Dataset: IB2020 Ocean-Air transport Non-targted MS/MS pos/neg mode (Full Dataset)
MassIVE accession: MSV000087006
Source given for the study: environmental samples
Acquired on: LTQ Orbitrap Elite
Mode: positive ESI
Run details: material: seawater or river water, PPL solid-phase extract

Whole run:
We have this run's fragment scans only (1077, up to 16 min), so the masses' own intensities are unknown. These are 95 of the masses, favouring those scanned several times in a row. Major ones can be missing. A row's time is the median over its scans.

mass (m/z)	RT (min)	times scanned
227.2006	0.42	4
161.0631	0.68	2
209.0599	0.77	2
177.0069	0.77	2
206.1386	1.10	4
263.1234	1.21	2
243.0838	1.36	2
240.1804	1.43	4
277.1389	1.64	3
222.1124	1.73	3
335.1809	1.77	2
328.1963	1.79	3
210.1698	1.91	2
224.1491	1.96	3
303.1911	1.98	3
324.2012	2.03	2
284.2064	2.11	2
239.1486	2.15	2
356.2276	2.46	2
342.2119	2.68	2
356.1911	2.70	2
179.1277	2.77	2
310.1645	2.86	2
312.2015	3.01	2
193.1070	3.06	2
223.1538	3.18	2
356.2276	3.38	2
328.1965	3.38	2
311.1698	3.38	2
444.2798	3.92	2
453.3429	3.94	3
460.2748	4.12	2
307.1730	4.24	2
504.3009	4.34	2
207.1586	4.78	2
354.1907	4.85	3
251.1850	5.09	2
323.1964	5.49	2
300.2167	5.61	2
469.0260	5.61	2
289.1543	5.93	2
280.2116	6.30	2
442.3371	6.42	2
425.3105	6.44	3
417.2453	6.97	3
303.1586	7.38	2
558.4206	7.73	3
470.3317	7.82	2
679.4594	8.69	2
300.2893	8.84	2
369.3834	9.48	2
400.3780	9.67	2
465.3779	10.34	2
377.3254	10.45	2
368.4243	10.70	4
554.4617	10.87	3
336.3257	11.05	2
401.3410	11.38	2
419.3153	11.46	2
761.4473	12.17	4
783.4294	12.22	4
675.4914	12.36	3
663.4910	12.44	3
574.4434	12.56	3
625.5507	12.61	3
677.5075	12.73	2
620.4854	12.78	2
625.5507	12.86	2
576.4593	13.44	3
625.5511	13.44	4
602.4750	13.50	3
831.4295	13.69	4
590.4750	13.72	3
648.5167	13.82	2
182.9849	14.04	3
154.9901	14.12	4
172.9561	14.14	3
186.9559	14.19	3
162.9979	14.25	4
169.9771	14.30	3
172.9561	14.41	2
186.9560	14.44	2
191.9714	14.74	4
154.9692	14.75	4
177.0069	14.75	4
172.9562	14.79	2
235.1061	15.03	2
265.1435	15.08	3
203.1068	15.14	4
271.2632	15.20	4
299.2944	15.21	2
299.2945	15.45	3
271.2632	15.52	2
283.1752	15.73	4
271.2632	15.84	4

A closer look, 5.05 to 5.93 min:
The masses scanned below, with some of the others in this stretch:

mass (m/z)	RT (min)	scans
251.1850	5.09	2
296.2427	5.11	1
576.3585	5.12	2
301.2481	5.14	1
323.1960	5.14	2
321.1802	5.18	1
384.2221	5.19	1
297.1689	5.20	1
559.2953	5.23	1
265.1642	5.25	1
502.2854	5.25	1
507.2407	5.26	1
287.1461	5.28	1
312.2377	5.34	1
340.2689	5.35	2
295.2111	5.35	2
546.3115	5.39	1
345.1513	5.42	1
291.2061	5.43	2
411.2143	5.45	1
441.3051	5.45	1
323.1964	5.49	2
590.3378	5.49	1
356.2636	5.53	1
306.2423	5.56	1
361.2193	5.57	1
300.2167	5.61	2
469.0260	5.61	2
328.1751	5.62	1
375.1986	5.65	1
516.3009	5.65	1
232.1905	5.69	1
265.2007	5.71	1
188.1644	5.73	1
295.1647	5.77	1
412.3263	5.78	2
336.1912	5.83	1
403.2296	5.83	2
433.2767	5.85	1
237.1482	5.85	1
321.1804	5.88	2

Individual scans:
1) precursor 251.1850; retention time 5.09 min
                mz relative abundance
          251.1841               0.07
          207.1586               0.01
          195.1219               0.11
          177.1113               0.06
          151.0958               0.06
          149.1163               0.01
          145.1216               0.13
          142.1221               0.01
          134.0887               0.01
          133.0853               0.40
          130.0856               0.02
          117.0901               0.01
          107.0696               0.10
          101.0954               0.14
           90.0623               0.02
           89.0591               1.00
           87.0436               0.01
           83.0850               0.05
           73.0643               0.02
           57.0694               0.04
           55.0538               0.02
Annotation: [M+H]+ of Tetraethyleneglycol monobutyl ether (C12H26O5); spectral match. CCCCOCCOCCOCCOCCO Stereochemistry is not determined.
Peak assignments: 251.1841: precursor | 207.1586: C10H23O4+ | 195.1219: C8H19O5+ | 177.1113: C8H17O4+ | 151.0958: C6H15O4+ | 145.1216: C8H17O2+ | 133.0853: C6H13O3+ | 117.0901: C6H13O2+ | 107.0696: C4H11O3+ | 101.0954: C6H13O+ | 89.0591: C4H9O2+ | 87.0436: C4H7O2+ | 83.0850: C6H11+ | 73.0643: C4H9O+ | 57.0694: C4H9+ | 55.0538: C4H7+

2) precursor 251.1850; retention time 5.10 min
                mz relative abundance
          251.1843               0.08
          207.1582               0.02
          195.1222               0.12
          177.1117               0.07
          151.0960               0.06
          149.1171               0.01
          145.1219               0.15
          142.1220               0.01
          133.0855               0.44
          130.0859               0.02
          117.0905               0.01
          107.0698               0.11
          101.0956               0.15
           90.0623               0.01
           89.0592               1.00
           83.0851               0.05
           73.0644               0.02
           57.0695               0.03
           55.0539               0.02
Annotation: C12H26O5, seen as [M+H]+. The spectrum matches Tetraethyleneglycol monobutyl ether, CCCCOCCOCCOCCOCCO (MSI level 2).
Peak assignments: 251.1843: precursor | 207.1582: C10H23O4+ | 195.1222: C8H19O5+ | 177.1117: C8H17O4+ | 151.0960: C6H15O4+ | 145.1219: C8H17O2+ | 133.0855: C6H13O3+ | 117.0905: C6H13O2+ | 107.0698: C4H11O3+ | 101.0956: C6H13O+ | 89.0592: C4H9O2+ | 83.0851: C6H11+ | 73.0644: C4H9O+ | 57.0695: C4H9+ | 55.0539: C4H7+

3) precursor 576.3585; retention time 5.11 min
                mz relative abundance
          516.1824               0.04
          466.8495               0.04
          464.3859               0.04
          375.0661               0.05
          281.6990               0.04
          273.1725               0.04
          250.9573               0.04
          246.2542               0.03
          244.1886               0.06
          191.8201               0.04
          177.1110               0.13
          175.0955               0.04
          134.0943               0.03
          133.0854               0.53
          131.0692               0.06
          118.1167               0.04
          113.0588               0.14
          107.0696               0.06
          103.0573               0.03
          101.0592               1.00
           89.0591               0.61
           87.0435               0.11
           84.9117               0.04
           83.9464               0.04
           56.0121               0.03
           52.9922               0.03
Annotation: C25H54NO13+; most likely C25H50O13 as [M+NH4]+. No structure assigned.
Peak assignments: 177.1110: C8H17O4+ | 175.0955: C8H15O4+ | 133.0854: C6H13O3+ | 131.0692: C6H11O3+ | 113.0588: C6H9O2+ | 107.0696: C4H11O3+ | 101.0592: C5H9O2+ | 89.0591: C4H9O2+ | 87.0435: C4H7O2+
Candidates for C25H50O13 [M+NH4]+, with the chance of each: COC(=O)CCCOCCOCCOCCOCCOCCOCCOCCOCCOCCOCCO (in silico) 0.07 | CCOC(=O)CCOCCOCCOCCOCCOCCOCCOCCOCCOCCOCCO 0.05 | COCCOCCOCCOCCOCCOCCOCCOCCOCCOCCOCCC(=O)OC 0.03 | none of these 0.85

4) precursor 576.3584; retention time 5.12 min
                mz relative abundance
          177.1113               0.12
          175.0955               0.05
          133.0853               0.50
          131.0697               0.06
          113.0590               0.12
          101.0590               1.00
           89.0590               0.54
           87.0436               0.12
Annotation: C25H54NO13+; most likely C25H50O13 as [M+NH4]+. No structure assigned.
Peak assignments: 177.1113: C8H17O4+ | 175.0955: C8H15O4+ | 133.0853: C6H13O3+ | 131.0697: C6H11O3+ | 113.0590: C6H9O2+ | 101.0590: C5H9O2+ | 89.0590: C4H9O2+ | 87.0436: C4H7O2+
Candidates for C25H50O13 [M+NH4]+, with the chance of each: COC(=O)CCCOCCOCCOCCOCCOCCOCCOCCOCCOCCOCCO (in silico) 0.07 | CCOC(=O)CCOCCOCCOCCOCCOCCOCCOCCOCCOCCOCCO 0.05 | COCCOCCOCCOCCOCCOCCOCCOCCOCCOCCOCCC(=O)OC 0.03 | none of these 0.85

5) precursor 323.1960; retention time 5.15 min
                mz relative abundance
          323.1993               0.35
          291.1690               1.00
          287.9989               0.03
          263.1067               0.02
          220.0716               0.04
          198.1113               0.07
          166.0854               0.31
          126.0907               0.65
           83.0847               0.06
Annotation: C17H27N2O4+; most likely C17H26N2O4 as [M+H]+. No structure assigned.
Peak assignments: 291.1690: C16H23N2O3+ | 198.1113: C10H16NO3+ | 166.0854: C9H12NO2+ | 126.0907: C7H12NO+ | 83.0847: C6H11+

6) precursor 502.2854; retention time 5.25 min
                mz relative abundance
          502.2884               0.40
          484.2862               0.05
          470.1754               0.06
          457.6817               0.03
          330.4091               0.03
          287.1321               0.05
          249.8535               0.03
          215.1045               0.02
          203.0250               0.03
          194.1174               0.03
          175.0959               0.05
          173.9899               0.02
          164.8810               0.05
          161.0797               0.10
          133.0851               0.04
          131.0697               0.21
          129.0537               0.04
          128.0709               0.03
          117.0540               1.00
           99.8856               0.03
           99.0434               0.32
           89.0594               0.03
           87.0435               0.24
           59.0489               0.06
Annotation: C21H44NO12+; most likely C21H40O12 as [M+NH4]+. No structure assigned.
Peak assignments: 502.2884: precursor | 287.1321: C10H23O9+ | 175.0959: C8H15O4+ | 161.0797: C7H13O4+ | 133.0851: C6H13O3+ | 131.0697: C6H11O3+ | 129.0537: C6H9O3+ | 117.0540: C5H9O3+ | 99.0434: C5H7O2+ | 87.0435: C4H7O2+ | 59.0489: C3H7O+
Candidates for C21H40O12 [M+NH4]+, with the chance of each: COC(=O)CCOCCOCCOCCOCCOCCOCCOCCOCCC(=O)O 0.28 | COC(=O)CCOCCOCCOCCOCCOCCOCCOCCOCC(=O)OC 0.14 | CC(=O)OCCOCCOCCOCCOCCOCCOCCOCCOCCC(=O)O 0.06 | none of these 0.52

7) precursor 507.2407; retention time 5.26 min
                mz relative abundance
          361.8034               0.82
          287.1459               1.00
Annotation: Comes out with scan 6, and together they fit one molecule, C21H40O12, as [M+NH4]+ there and [M+Na]+ here. The ion is then C21H40NaO12+.
Peak assignments: 287.1459: C12H24NaO6+

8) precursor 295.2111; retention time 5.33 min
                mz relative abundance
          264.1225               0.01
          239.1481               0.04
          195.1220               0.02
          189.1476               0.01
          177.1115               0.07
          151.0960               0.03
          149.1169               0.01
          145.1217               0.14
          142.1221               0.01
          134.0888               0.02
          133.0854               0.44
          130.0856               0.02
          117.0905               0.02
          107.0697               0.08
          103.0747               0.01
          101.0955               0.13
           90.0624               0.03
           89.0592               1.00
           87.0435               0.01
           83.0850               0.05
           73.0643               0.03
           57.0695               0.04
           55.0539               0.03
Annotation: Composition C14H31O6+; not identified further. Likely class: Organooxygen compounds.
Peak assignments: 177.1115: C8H17O4+ | 145.1217: C8H17O2+ | 133.0854: C6H13O3+ | 107.0697: C4H11O3+ | 101.0955: C6H13O+ | 89.0592: C4H9O2+ | 83.0850: C6H11+

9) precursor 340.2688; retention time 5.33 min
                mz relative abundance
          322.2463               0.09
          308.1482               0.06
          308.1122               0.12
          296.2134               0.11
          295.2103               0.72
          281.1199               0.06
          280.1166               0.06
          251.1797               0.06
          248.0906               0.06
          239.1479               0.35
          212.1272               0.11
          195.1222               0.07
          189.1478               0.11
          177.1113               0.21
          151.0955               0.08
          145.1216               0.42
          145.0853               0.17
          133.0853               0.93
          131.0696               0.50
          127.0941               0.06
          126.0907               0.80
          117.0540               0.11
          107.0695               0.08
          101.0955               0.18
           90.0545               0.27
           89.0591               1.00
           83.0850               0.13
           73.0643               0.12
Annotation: Composition C16H38NO6+; not identified further.
Peak assignments: 295.2103: C14H31O6+ | 239.1479: C10H23O6+ | 195.1222: C8H19O5+ | 177.1113: C8H17O4+ | 151.0955: C6H15O4+ | 145.1216: C8H17O2+ | 145.0853: C7H13O3+ | 133.0853: C6H13O3+ | 131.0696: C6H11O3+ | 117.0540: C5H9O3+ | 107.0695: C4H11O3+ | 101.0955: C6H13O+ | 89.0591: C4H9O2+ | 83.0850: C6H11+ | 73.0643: C4H9O+

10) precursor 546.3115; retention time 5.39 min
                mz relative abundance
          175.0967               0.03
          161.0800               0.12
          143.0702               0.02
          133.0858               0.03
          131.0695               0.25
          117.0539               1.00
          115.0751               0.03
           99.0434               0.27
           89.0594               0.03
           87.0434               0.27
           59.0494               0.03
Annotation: C23H48NO13+; most likely C23H44O13 as [M+NH4]+. No structure assigned.
Peak assignments: 161.0800: C7H13O4+ | 131.0695: C6H11O3+ | 117.0539: C5H9O3+ | 99.0434: C5H7O2+ | 87.0434: C4H7O2+
Candidates for C23H44O13 [M+NH4]+, with the chance of each: COC(=O)CCOCCOCCOCCOCCOCCOCCOCCOCCOCCC(=O)O 0.18 | COC(=O)CCOCCOCCOCCOCCOCCOCCOCCOCCOCC(=O)OC 0.06 | none of these 0.76

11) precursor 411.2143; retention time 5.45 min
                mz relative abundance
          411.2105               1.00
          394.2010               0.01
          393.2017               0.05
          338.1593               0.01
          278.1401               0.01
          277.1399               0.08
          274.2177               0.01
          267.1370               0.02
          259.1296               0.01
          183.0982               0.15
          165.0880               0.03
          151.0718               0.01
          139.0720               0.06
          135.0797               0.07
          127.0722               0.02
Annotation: C21H27N6O3+; most likely C21H26N6O3 as [M+H]+. No structure assigned. Likely class: Benzene and substituted derivatives.
Peak assignments: 411.2105: precursor | 393.2017: C21H25N6O2+ | 277.1399: C12H17N6O2+ | 259.1296: C12H15N6O+ | 183.0982: C6H11N6O+ | 165.0880: C6H9N6+ | 135.0797: C9H11O+
Candidates for C21H26N6O3 [M+H]+, with the chance of each: CC(C)(c1ccc(O)cc1)c1ccc(OCC(O)CNc2nc(N)nc(N)n2)cc1 (in silico) 0.21 | none of these 0.79

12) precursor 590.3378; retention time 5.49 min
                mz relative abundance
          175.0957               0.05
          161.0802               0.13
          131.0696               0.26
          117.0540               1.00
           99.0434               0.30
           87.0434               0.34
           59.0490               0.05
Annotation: C25H52NO14+; most likely C25H48O14 as [M+NH4]+. No structure assigned.
Peak assignments: 175.0957: C8H15O4+ | 161.0802: C7H13O4+ | 131.0696: C6H11O3+ | 117.0540: C5H9O3+ | 99.0434: C5H7O2+ | 87.0434: C4H7O2+ | 59.0490: C3H7O+
Candidates for C25H48O14 [M+NH4]+, with the chance of each: COC(=O)CCOCCOCCOCCOCCOCCOCCOCCOCCOCCOCCC(=O)O 0.26 | CC(=O)OCCOCCOCCOCCOCCOCCOCCOCCOCCOCCOCCC(=O)O 0.05 | COC(=O)CCOCCOCCOCCOCCOCCOCCOCCOCCOCCOCC(=O)OC 0.03 | none of these 0.66

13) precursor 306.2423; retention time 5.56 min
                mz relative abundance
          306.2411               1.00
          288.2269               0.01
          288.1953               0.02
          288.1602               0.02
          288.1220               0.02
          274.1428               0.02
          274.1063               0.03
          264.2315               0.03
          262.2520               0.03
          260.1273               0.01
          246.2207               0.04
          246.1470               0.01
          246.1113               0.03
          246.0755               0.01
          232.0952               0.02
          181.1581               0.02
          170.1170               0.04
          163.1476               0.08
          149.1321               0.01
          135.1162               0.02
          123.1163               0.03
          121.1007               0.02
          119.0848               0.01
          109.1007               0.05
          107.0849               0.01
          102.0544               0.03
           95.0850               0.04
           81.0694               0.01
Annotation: Composition C19H32NO2+; not identified further.
Peak assignments: 306.2411: precursor | 264.2315: C17H30NO+ | 262.2520: C18H32N+ | 246.2207: C17H28N+ | 181.1581: C12H21O+ | 170.1170: C9H16NO2+ | 163.1476: C12H19+ | 149.1321: C11H17+ | 135.1162: C10H15+ | 123.1163: C9H15+ | 121.1007: C9H13+ | 119.0848: C9H11+ | 109.1007: C8H13+ | 107.0849: C8H11+ | 102.0544: C4H8NO2+ | 95.0850: C7H11+ | 81.0694: C6H9+

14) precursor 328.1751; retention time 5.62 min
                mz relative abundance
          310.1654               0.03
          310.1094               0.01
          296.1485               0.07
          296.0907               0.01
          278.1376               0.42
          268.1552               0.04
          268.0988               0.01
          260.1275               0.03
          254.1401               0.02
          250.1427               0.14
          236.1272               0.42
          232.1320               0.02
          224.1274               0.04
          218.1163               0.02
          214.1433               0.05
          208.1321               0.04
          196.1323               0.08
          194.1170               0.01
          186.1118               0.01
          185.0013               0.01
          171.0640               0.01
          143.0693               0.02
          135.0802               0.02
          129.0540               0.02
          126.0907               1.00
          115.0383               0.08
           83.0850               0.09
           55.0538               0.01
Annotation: Composition C16H26NO6+; not identified further.
Peak assignments: 296.1485: C15H22NO5+ | 278.1376: C15H20NO4+ | 250.1427: C14H20NO3+ | 236.1272: C13H18NO3+ | 224.1274: C12H18NO3+ | 214.1433: C11H20NO3+ | 196.1323: C11H18NO2+ | 126.0907: C7H12NO+ | 115.0383: C5H7O3+ | 83.0850: C6H11+

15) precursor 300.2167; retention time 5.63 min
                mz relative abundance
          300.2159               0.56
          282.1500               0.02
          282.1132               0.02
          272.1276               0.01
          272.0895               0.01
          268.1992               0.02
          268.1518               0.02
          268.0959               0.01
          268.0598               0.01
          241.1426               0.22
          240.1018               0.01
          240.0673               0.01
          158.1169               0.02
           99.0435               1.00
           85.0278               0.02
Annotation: Composition C16H30NO4+; not identified further. Likely class: Fatty Acyls.
Peak assignments: 300.2159: precursor | 241.1426: C13H21O4+ | 99.0435: C5H7O2+
Candidates for C16H30NO4 [M]+, with the chance of each: [4-carboxy-3-[(E)-oct-2-enoyl]oxybutyl]-trimethylazanium, CCCCCC=CC(=O)OC(CC[N+](C)(C)C)CC(=O)O 0.24 | none of these 0.76

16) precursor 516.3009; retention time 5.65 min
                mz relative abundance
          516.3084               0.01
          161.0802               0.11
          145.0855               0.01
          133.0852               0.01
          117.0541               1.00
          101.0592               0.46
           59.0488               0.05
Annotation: C22H46NO12+; most likely C22H42O12 as [M+NH4]+. No structure assigned. Likely class: Carboxylic acids and derivatives.
Peak assignments: 161.0802: C7H13O4+ | 117.0541: C5H9O3+ | 101.0592: C5H9O2+ | 59.0488: C3H7O+
Candidates for C22H42O12 [M+NH4]+, with the chance of each: CCOC(=O)CCOCCOCCOCCOCCOCCOCCOCCOCC(=O)OC 0.06 | COC(=O)COCCOCCOCCOCCOCCOCCOCCOCCOCC(C)=O (in silico) 0.05 | COC(=O)CCCOCCOCCOCCOCCOCCOCCOCCOCC(=O)OC (in silico) 0.03 | none of these 0.86

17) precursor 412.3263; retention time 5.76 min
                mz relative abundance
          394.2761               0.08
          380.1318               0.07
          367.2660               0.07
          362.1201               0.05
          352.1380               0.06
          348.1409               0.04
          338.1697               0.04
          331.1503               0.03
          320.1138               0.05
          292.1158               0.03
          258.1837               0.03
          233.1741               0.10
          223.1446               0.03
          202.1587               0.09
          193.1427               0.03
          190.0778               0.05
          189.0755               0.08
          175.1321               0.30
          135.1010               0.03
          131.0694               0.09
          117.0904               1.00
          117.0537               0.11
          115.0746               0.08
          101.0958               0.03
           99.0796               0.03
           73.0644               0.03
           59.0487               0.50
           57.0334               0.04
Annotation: C20H46NO7+; most likely C20H42O7 as [M+NH4]+. No structure assigned.
Peak assignments: 202.1587: C14H20N+ | 189.0755: C8H13O5+ | 175.1321: C9H19O3+ | 131.0694: C6H11O3+ | 117.0904: C6H13O2+ | 117.0537: C5H9O3+ | 115.0746: C6H11O2+ | 59.0487: C3H7O+ | 57.0334: C3H5O+
Candidates for C20H42O7 [M+NH4]+, with the chance of each: CCOC(C)COC(C)COC(C)COC(C)COC(C)COC(C)CO 0.44 | CCOCC(C)OCC(C)OCC(C)OCC(C)OCC(C)OCC(C)O 0.27 | none of these 0.29

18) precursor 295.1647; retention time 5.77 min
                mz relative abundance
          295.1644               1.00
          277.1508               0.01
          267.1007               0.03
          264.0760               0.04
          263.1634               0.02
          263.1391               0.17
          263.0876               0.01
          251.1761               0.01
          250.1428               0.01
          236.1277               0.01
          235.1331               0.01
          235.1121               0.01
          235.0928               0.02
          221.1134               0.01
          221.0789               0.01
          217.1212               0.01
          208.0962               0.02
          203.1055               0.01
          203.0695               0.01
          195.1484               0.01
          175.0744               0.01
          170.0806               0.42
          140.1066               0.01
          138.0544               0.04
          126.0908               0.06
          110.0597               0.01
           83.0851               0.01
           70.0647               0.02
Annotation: Ion formula probably C15H23N2O4+.
Peak assignments: 295.1644: precursor | 170.0806: C8H12NO3+ | 138.0544: C7H8NO2+ | 126.0908: C7H12NO+ | 70.0647: C4H8N+

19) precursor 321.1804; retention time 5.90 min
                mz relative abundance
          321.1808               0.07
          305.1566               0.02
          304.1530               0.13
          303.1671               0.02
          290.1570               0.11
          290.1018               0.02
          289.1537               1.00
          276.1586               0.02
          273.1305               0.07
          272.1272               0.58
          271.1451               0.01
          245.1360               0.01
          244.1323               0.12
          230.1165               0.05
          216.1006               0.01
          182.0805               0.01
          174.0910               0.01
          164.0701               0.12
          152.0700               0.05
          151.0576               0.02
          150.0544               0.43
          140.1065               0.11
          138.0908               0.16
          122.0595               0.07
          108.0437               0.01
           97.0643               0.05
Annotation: C17H25N2O4+; most likely C17H24N2O4 as [M+H]+. No structure assigned.
Peak assignments: 321.1808: precursor | 304.1530: C17H22NO4+ | 289.1537: C16H21N2O3+ | 272.1272: C16H18NO3+ | 244.1323: C15H18NO2+ | 230.1165: C14H16NO2+ | 164.0701: C9H10NO2+ | 152.0700: C8H10NO2+ | 150.0544: C8H8NO2+ | 140.1065: C8H14NO+ | 138.0908: C8H12NO+ | 122.0595: C7H8NO+ | 97.0643: C6H9O+

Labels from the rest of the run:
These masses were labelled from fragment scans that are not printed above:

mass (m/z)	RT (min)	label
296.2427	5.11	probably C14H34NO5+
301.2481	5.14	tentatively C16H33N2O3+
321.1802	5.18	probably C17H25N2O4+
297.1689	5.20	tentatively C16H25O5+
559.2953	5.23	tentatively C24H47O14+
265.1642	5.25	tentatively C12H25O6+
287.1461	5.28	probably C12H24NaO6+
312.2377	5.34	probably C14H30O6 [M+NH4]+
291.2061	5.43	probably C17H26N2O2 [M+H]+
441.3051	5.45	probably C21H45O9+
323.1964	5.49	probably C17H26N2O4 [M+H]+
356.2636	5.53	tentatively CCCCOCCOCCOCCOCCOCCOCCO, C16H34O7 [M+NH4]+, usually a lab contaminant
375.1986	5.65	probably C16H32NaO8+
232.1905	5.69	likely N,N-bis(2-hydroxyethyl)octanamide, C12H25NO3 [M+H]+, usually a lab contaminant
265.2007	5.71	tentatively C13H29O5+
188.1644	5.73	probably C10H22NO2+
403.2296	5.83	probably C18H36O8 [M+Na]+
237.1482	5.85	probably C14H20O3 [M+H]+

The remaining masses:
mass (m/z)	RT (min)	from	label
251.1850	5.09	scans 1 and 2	putatively Tetraethyleneglycol monobutyl ether, C12H26O5 [M+H]+, usually a lab contaminant
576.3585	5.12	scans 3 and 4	probably C25H50O13 [M+NH4]+, in a PEG-type series, so probably a contaminant
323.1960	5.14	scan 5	probably C17H26N2O4 [M+H]+
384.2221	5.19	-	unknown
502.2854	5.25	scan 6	probably C21H40O12 [M+NH4]+
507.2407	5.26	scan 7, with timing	probably [M+Na]+ of the molecule that gives 502.2854 (C21H40O12)
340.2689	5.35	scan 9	C16H38NO6+
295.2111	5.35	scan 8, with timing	probably [M+H]+ of the molecule that gives 312.2377 (C14H30O6)
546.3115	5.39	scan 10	probably C23H44O13 [M+NH4]+
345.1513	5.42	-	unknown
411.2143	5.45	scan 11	probably C21H26N6O3 [M+H]+
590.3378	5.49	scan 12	probably C25H48O14 [M+NH4]+
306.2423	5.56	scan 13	C19H32NO2+
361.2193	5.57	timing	probably [M+Na]+ of the molecule that gives 356.2636 (tentatively CCCCOCCOCCOCCOCCOCCOCCO), usually a lab contaminant
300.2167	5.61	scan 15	C16H30NO4+
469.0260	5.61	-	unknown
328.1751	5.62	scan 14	C16H26NO6+
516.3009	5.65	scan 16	probably C22H42O12 [M+NH4]+
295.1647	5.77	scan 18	tentatively C15H23N2O4+
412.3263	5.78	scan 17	probably C20H42O7 [M+NH4]+
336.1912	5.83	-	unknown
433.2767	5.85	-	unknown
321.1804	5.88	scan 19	probably C17H24N2O4 [M+H]+

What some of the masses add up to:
- At 5.25 min, 2 masses probably come from one molecule, C21H40O12: 502.2854 [M+NH4]+ and 507.2407 [M+Na]+.
- At 5.34 min, 2 masses probably come from one molecule, C14H30O6: 312.2377 [M+NH4]+ and 295.2111 [M+H]+.
- At 5.53 min, 2 masses probably come from one molecule, tentatively CCCCOCCOCCOCCOCCOCCOCCO (C16H34O7), usually a lab contaminant: 356.2636 [M+NH4]+ and 361.2193 [M+Na]+.